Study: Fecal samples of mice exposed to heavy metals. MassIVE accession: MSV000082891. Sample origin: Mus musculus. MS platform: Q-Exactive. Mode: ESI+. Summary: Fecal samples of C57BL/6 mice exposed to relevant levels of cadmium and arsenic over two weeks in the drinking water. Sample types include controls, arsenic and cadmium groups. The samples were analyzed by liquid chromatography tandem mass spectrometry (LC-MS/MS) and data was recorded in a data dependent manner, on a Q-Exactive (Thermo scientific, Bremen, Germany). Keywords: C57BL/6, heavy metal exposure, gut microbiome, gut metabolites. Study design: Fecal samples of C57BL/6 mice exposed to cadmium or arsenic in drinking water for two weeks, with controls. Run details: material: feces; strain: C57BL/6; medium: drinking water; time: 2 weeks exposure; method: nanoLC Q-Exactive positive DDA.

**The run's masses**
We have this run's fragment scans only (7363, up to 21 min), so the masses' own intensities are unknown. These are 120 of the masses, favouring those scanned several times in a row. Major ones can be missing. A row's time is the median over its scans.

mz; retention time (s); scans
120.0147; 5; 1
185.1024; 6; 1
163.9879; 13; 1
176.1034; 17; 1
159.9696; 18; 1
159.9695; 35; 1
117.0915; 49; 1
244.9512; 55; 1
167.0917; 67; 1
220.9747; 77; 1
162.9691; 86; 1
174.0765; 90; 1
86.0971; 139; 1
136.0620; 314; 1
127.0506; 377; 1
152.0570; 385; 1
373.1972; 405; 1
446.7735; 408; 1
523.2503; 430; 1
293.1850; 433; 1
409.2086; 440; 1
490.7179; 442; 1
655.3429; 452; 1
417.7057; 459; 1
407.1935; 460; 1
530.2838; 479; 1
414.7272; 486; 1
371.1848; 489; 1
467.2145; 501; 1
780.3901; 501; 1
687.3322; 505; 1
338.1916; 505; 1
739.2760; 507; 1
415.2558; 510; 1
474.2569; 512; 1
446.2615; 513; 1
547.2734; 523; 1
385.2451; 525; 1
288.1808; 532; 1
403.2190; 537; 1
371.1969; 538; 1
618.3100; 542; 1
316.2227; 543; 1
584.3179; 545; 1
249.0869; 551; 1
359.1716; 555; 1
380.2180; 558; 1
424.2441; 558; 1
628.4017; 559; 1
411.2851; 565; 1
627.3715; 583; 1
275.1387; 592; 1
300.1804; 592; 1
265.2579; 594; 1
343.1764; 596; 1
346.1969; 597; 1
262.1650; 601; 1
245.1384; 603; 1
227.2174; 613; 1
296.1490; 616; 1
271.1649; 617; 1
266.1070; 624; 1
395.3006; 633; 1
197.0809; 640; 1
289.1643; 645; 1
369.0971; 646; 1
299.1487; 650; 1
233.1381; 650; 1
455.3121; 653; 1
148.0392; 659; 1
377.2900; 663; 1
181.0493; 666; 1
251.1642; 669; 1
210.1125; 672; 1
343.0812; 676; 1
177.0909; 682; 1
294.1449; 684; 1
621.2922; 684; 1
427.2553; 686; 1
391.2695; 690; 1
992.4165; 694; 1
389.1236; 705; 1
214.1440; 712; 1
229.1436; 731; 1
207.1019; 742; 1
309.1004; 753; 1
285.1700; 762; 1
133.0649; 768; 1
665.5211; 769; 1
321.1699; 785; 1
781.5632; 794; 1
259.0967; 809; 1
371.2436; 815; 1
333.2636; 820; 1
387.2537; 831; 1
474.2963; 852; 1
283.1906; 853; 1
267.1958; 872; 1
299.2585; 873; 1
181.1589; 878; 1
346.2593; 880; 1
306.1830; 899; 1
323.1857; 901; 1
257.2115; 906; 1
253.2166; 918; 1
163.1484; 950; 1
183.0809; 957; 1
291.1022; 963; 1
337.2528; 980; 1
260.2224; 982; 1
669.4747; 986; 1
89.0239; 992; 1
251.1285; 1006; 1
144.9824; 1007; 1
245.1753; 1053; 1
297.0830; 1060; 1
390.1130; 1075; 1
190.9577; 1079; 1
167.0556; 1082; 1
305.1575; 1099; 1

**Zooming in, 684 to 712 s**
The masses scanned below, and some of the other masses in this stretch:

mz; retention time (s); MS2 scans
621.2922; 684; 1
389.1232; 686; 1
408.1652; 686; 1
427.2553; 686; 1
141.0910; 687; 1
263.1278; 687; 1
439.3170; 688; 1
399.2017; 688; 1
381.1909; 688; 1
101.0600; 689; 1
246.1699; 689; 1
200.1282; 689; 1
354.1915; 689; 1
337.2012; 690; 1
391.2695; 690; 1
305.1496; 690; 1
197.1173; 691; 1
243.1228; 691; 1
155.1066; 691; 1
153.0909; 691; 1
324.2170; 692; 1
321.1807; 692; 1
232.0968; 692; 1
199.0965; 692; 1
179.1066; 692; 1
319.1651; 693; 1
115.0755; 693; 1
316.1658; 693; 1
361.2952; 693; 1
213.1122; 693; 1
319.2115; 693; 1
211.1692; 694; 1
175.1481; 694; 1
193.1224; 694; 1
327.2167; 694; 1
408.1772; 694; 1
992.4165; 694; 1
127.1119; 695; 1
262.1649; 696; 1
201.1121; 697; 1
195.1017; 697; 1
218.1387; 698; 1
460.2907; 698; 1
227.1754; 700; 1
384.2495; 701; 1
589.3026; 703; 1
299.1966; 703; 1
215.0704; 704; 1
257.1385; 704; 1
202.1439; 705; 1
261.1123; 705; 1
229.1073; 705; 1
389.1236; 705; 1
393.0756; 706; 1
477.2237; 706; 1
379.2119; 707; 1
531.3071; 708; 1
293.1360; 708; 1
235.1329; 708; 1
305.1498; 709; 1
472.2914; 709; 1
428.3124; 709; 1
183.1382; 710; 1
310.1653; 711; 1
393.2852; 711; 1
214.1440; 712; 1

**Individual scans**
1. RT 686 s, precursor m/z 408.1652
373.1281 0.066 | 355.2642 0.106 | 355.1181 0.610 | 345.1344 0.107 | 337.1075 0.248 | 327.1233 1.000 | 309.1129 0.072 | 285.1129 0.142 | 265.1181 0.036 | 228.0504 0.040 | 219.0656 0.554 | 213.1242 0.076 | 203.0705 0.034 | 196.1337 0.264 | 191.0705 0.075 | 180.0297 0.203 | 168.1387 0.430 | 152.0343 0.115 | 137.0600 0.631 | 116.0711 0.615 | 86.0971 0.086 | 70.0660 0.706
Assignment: Fragments: 355.1181 C20H19O6+, 327.1233 C19H19O5+, 219.0656 C12H11O4+, 137.0600 C8H9O2+. The ion is C20H26NO8+.

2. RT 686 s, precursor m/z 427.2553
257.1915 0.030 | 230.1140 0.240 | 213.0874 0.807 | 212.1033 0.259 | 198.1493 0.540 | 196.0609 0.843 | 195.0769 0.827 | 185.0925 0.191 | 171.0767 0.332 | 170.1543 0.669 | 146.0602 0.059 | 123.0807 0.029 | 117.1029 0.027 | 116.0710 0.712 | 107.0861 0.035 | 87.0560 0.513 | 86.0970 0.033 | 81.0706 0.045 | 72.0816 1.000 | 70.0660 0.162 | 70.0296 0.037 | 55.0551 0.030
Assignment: Peaks explained: 196.0609 C9H10NO4+, 195.0769 C9H11N2O3+, 72.0816 C4H10N+. C20H35N4O6+; most likely C20H34N4O6 as [M+H]+. No structure assigned. Likely class: Carboxylic acids and derivatives.

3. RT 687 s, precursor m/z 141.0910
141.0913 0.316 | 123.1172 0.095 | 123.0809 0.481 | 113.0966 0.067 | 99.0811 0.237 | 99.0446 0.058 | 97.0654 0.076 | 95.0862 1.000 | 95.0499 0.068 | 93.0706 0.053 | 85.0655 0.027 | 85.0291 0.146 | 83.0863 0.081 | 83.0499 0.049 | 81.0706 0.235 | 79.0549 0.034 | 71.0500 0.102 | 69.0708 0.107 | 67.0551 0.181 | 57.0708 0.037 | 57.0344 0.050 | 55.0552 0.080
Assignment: Fragments: 123.0809 C8H11O+, 95.0862 C7H11+. The ion is C8H13O2+.

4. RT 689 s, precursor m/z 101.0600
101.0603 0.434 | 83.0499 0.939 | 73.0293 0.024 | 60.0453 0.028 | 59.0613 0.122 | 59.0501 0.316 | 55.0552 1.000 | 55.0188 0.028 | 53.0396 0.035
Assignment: Assigned ions: 83.0499 C5H7O+, 55.0552 C4H7+. The ion is C5H9O2+. Likely class: Lactones. Possibly formed in the source.

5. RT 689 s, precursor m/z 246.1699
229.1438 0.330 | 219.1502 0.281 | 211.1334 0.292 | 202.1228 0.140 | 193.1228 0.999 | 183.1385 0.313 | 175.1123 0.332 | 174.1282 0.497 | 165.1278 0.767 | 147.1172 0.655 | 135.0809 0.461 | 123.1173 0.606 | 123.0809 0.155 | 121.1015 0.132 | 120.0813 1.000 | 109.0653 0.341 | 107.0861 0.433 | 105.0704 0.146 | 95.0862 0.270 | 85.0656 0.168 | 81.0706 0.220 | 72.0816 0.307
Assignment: Assigned product ions: 193.1228 C12H17O2+, 165.1278 C11H17O+, 147.1172 C11H15+. The ion is C12H24NO4+.

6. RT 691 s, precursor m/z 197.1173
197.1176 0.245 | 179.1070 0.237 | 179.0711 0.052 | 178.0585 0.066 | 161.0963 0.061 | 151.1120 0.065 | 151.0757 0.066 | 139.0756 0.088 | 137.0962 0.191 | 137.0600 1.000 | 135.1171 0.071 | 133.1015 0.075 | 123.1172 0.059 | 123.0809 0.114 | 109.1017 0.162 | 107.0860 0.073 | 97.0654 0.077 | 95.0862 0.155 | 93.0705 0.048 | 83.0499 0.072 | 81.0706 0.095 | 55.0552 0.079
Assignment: The ion is C11H17O3+.

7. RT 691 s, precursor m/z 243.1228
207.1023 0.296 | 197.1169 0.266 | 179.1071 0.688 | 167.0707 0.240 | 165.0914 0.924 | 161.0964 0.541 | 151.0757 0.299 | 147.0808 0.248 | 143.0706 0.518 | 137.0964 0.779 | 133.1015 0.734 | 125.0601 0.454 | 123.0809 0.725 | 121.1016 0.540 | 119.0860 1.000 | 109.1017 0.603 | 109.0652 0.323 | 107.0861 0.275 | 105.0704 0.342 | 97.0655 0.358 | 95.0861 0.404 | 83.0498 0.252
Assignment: Peaks explained: 179.1071 C11H15O2+, 165.0914 C10H13O2+, 137.0964 C9H13O+, 133.1015 C10H13+, 123.0809 C8H11O+, 119.0860 C9H11+. C12H19O5+; most likely C12H18O5 as [M+H]+. No structure assigned.

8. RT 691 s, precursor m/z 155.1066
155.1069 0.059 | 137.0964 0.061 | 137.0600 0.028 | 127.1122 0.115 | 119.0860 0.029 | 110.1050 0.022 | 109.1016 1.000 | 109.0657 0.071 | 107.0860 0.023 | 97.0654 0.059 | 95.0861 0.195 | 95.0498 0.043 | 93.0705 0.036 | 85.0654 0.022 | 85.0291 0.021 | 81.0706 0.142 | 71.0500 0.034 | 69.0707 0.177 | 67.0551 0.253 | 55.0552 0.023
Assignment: Peaks explained: 109.1016 C8H13+, 95.0861 C7H11+, 67.0551 C5H7+. The ion is C9H15O2+.

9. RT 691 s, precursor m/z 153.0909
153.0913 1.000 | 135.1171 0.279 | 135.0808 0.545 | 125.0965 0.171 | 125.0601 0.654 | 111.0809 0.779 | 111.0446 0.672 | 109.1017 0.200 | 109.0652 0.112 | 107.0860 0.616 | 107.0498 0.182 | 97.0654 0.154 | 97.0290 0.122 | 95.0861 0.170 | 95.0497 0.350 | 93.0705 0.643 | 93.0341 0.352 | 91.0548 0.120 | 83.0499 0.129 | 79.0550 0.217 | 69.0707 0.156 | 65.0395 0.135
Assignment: The ion is C9H13O2+.

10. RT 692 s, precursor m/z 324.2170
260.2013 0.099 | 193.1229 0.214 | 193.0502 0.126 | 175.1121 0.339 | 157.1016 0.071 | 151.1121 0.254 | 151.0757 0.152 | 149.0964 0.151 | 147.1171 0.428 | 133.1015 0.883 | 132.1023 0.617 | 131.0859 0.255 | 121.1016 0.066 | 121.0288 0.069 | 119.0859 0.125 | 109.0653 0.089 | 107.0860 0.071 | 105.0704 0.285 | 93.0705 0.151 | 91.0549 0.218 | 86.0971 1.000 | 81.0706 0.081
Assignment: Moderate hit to JA-L-Ile, CCC=CCC1C(=O)CCC1CC(=O)NC(C(=O)O)C(C)CC; C18H29NO4 as [M+H]+. The formula is firmer than the structure. (Carboxylic acids and derivatives)

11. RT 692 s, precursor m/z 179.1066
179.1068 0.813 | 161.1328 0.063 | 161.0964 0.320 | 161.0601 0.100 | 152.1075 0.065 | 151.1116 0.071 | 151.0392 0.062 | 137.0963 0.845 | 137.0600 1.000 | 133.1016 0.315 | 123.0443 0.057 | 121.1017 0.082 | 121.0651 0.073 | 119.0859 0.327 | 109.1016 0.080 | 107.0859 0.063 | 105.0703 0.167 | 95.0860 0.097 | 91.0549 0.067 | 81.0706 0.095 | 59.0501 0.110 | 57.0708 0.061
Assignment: The ion is C11H15O2+.

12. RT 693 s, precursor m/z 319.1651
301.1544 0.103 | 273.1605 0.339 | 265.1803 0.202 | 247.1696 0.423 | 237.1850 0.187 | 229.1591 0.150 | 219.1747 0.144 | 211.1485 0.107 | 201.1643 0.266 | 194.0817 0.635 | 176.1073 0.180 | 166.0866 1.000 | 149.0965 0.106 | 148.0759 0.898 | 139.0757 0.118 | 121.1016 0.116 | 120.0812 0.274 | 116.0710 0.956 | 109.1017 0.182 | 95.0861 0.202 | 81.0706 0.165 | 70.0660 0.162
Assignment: Tentative composition C17H23N2O4+. Likely class: Carboxylic acids and derivatives.

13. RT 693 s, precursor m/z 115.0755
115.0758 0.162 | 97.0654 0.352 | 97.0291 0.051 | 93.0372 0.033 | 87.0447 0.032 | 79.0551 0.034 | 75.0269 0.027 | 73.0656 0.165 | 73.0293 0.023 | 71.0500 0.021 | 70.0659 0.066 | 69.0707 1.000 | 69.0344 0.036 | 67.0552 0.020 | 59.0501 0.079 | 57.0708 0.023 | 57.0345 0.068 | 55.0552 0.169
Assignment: The ion is C6H11O2+. Likely class: Lactones.

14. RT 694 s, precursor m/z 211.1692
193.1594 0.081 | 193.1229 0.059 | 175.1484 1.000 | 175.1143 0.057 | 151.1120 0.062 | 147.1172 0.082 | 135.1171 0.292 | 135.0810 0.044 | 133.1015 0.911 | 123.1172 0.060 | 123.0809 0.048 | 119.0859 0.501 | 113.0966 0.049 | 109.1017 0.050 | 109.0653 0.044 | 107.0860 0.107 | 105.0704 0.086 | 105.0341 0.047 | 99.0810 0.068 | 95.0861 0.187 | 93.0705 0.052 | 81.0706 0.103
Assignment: C13H23O2+; most likely C13H22O2 as [M+H]+. No structure assigned.

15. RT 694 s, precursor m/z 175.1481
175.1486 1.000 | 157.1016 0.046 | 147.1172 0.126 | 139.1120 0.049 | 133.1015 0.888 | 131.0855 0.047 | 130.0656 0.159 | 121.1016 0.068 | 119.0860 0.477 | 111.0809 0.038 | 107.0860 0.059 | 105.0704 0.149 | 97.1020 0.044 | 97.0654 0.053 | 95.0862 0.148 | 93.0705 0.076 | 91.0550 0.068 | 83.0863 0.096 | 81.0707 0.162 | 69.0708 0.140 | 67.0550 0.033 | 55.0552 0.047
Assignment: Peaks explained: 133.1015 C10H13+, 119.0860 C9H11+. The ion is C13H19+.

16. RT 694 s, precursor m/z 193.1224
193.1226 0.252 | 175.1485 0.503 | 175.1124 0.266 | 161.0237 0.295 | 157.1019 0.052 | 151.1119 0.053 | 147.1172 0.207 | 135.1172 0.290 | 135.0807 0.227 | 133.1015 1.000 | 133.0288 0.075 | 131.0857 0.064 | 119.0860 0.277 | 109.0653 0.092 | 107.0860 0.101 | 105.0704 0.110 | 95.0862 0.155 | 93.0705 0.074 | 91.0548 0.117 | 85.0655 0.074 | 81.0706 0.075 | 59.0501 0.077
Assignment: The ion is C12H17O2+.
Ranked candidates: Jasmonic acid, CCC=CCC1C(=O)CCC1CC(=O)O as [M+H-H2O]+, p=8%; CC(C)=CC12C(=O)CC1CCC2C=O as [M+H]+, p=3%; none of these, p=89%

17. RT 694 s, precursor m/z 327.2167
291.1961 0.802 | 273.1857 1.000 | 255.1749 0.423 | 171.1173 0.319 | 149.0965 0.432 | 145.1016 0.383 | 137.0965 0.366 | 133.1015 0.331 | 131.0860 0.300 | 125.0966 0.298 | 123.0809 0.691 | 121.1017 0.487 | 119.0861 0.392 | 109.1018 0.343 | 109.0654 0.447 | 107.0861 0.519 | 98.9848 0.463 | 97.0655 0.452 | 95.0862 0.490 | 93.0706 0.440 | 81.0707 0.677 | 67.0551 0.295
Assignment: Assigned ions: 291.1961 C18H27O3+, 273.1857 C18H25O2+. The ion is C18H31O5+.

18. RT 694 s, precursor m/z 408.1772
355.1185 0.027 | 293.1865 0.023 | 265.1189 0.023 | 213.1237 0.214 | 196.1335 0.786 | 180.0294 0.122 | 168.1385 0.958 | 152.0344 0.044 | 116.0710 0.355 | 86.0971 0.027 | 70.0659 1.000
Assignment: Small ions: 116.0710 C5H10NO2+, 70.0659 C4H8N+. Formula candidates: C19H26N3O7+, score 0.69. Top candidate: [M+H]+ of C19H25N3O7. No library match.

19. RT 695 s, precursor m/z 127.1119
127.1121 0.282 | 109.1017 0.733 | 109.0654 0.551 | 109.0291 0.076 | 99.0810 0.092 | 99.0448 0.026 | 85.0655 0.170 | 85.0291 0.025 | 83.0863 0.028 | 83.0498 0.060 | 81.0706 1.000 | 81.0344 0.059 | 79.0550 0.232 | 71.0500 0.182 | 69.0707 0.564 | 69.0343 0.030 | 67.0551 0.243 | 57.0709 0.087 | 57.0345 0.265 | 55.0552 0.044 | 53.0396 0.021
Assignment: C8H15O+; most likely C8H14O as [M+H]+. No structure assigned.

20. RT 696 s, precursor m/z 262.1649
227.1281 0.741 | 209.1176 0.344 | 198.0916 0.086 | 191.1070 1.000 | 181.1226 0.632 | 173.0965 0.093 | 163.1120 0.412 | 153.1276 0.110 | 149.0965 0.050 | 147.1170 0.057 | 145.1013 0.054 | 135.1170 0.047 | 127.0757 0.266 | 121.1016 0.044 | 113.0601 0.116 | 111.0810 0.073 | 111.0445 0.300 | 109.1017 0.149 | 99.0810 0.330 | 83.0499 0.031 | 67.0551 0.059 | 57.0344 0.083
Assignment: C12H24NO5+; most likely C12H20O5 as [M+NH4]+. No structure assigned.

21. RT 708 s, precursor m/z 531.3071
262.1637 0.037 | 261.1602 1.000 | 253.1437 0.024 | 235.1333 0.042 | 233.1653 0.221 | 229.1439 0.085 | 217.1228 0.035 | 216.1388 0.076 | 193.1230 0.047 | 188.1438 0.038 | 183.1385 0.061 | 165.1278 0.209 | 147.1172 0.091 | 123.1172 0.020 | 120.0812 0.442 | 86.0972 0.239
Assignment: Tentative composition C29H43N2O7+.

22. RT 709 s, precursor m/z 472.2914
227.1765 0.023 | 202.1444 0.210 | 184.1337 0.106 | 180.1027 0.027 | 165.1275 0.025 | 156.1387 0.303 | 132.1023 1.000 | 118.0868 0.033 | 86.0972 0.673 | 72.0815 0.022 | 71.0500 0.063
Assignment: Tentative composition C24H42NO8+.

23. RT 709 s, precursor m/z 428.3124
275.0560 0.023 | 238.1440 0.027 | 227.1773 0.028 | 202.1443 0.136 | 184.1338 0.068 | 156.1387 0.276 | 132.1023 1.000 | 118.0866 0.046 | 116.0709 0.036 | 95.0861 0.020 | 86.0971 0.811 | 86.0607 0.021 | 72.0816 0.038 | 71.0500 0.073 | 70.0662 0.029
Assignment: Assigned product ions: 202.1443 C10H20NO3+, 184.1338 C10H18NO2+, 156.1387 C9H18NO+, 132.1023 C6H14NO2+, 86.0971 C5H12N+, 71.0500 C4H7O+. C22H42N3O5+; most likely C22H41N3O5 as [M+H]+. No structure assigned. Likely class: Carboxylic acids and derivatives.

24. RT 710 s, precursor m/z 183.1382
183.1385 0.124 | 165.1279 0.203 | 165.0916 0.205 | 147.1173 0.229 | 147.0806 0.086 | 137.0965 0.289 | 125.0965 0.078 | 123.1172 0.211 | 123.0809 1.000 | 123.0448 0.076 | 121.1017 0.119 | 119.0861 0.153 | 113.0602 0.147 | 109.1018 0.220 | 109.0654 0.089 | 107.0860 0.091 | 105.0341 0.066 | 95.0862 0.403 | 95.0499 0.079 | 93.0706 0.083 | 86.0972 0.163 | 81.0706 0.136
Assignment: Mass differences fit H2O to 165.1279, 2 H2O to 147.1173, C2H6O to 137.0965, C2H4O2 to 123.1172. Small ions: 123.1172 C9H15+, 123.0809 C8H11O+, 113.0602 C6H9O2+, 109.1018 C8H13+, 95.0862 C7H11+. Formula: undetermined. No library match.

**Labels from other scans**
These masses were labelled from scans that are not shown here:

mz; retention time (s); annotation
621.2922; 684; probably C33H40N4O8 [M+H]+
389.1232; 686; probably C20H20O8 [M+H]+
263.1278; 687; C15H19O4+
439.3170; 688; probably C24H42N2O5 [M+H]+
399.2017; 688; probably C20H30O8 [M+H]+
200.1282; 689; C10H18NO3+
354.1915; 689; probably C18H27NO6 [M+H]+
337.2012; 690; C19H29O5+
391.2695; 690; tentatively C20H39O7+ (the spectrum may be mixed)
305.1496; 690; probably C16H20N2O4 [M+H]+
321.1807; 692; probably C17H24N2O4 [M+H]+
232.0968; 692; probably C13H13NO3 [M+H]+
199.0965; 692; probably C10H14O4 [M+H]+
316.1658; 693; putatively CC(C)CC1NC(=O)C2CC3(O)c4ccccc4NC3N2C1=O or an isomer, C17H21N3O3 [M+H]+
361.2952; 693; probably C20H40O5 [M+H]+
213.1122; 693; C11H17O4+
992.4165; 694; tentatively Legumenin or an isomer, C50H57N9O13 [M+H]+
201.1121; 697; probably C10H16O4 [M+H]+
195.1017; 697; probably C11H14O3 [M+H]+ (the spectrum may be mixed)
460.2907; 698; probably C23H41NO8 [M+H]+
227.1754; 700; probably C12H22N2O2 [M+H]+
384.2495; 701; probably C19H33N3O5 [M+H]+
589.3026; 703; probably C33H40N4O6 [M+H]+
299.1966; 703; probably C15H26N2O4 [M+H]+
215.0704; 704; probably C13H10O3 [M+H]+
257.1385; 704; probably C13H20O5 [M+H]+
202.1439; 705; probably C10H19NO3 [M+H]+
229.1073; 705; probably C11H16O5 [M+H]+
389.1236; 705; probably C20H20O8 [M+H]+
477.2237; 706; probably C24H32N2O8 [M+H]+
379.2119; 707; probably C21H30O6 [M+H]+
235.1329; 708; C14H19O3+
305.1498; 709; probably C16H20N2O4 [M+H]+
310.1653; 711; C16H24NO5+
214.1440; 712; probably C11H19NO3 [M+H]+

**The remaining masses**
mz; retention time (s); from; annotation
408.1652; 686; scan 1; C20H26NO8+
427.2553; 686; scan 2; probably C20H34N4O6 [M+H]+
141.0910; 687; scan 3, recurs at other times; C8H13O2+ (perhaps background, or a peak's tail)
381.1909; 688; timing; probably [M+H-H2O]+ of the molecule that gives 399.2017 (C20H30O8)
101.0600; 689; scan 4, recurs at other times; C5H9O2+ (perhaps background, or a peak's tail)
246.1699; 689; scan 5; C12H24NO4+
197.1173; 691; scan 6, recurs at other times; C11H17O3+ (perhaps background, or a peak's tail)
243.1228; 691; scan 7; probably C12H18O5 [M+H]+
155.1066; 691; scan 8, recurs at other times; C9H15O2+ (perhaps background, or a peak's tail)
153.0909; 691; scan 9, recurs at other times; C9H13O2+ (perhaps background, or a peak's tail)
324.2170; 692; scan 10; tentatively JA-L-Ile or an isomer, C18H29NO4 [M+H]+
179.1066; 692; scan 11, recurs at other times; C11H15O2+ (perhaps background, or a peak's tail)
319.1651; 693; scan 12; tentatively C17H23N2O4+
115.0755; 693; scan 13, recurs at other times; C6H11O2+ (perhaps background, or a peak's tail)
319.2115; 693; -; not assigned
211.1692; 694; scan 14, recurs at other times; probably C13H22O2 [M+H]+ (perhaps background, or a peak's tail)
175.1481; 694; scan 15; C13H19+
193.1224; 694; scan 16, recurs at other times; C12H17O2+ (perhaps background, or a peak's tail)
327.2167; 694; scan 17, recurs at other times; C18H31O5+ (perhaps background, or a peak's tail)
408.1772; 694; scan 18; not assigned
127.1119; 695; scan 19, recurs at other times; probably C8H14O [M+H]+ (perhaps background, or a peak's tail)
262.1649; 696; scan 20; probably C12H20O5 [M+NH4]+
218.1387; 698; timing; probably [M+NH4]+ of the molecule that gives 201.1121 (C10H16O4)
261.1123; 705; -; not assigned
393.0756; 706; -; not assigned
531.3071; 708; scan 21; tentatively C29H43N2O7+
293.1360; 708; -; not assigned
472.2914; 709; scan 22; tentatively C24H42NO8+
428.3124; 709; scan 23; probably C22H41N3O5 [M+H]+
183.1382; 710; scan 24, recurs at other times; not assigned (perhaps background, or a peak's tail)
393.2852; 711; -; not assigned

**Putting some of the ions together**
- At 688 s, 2 masses probably come from one molecule, C20H30O8: 399.2017 [M+H]+ and 381.1909 [M+H-H2O]+.
- At 697 s, 2 masses probably come from one molecule, C10H16O4: 201.1121 [M+H]+ and 218.1387 [M+NH4]+.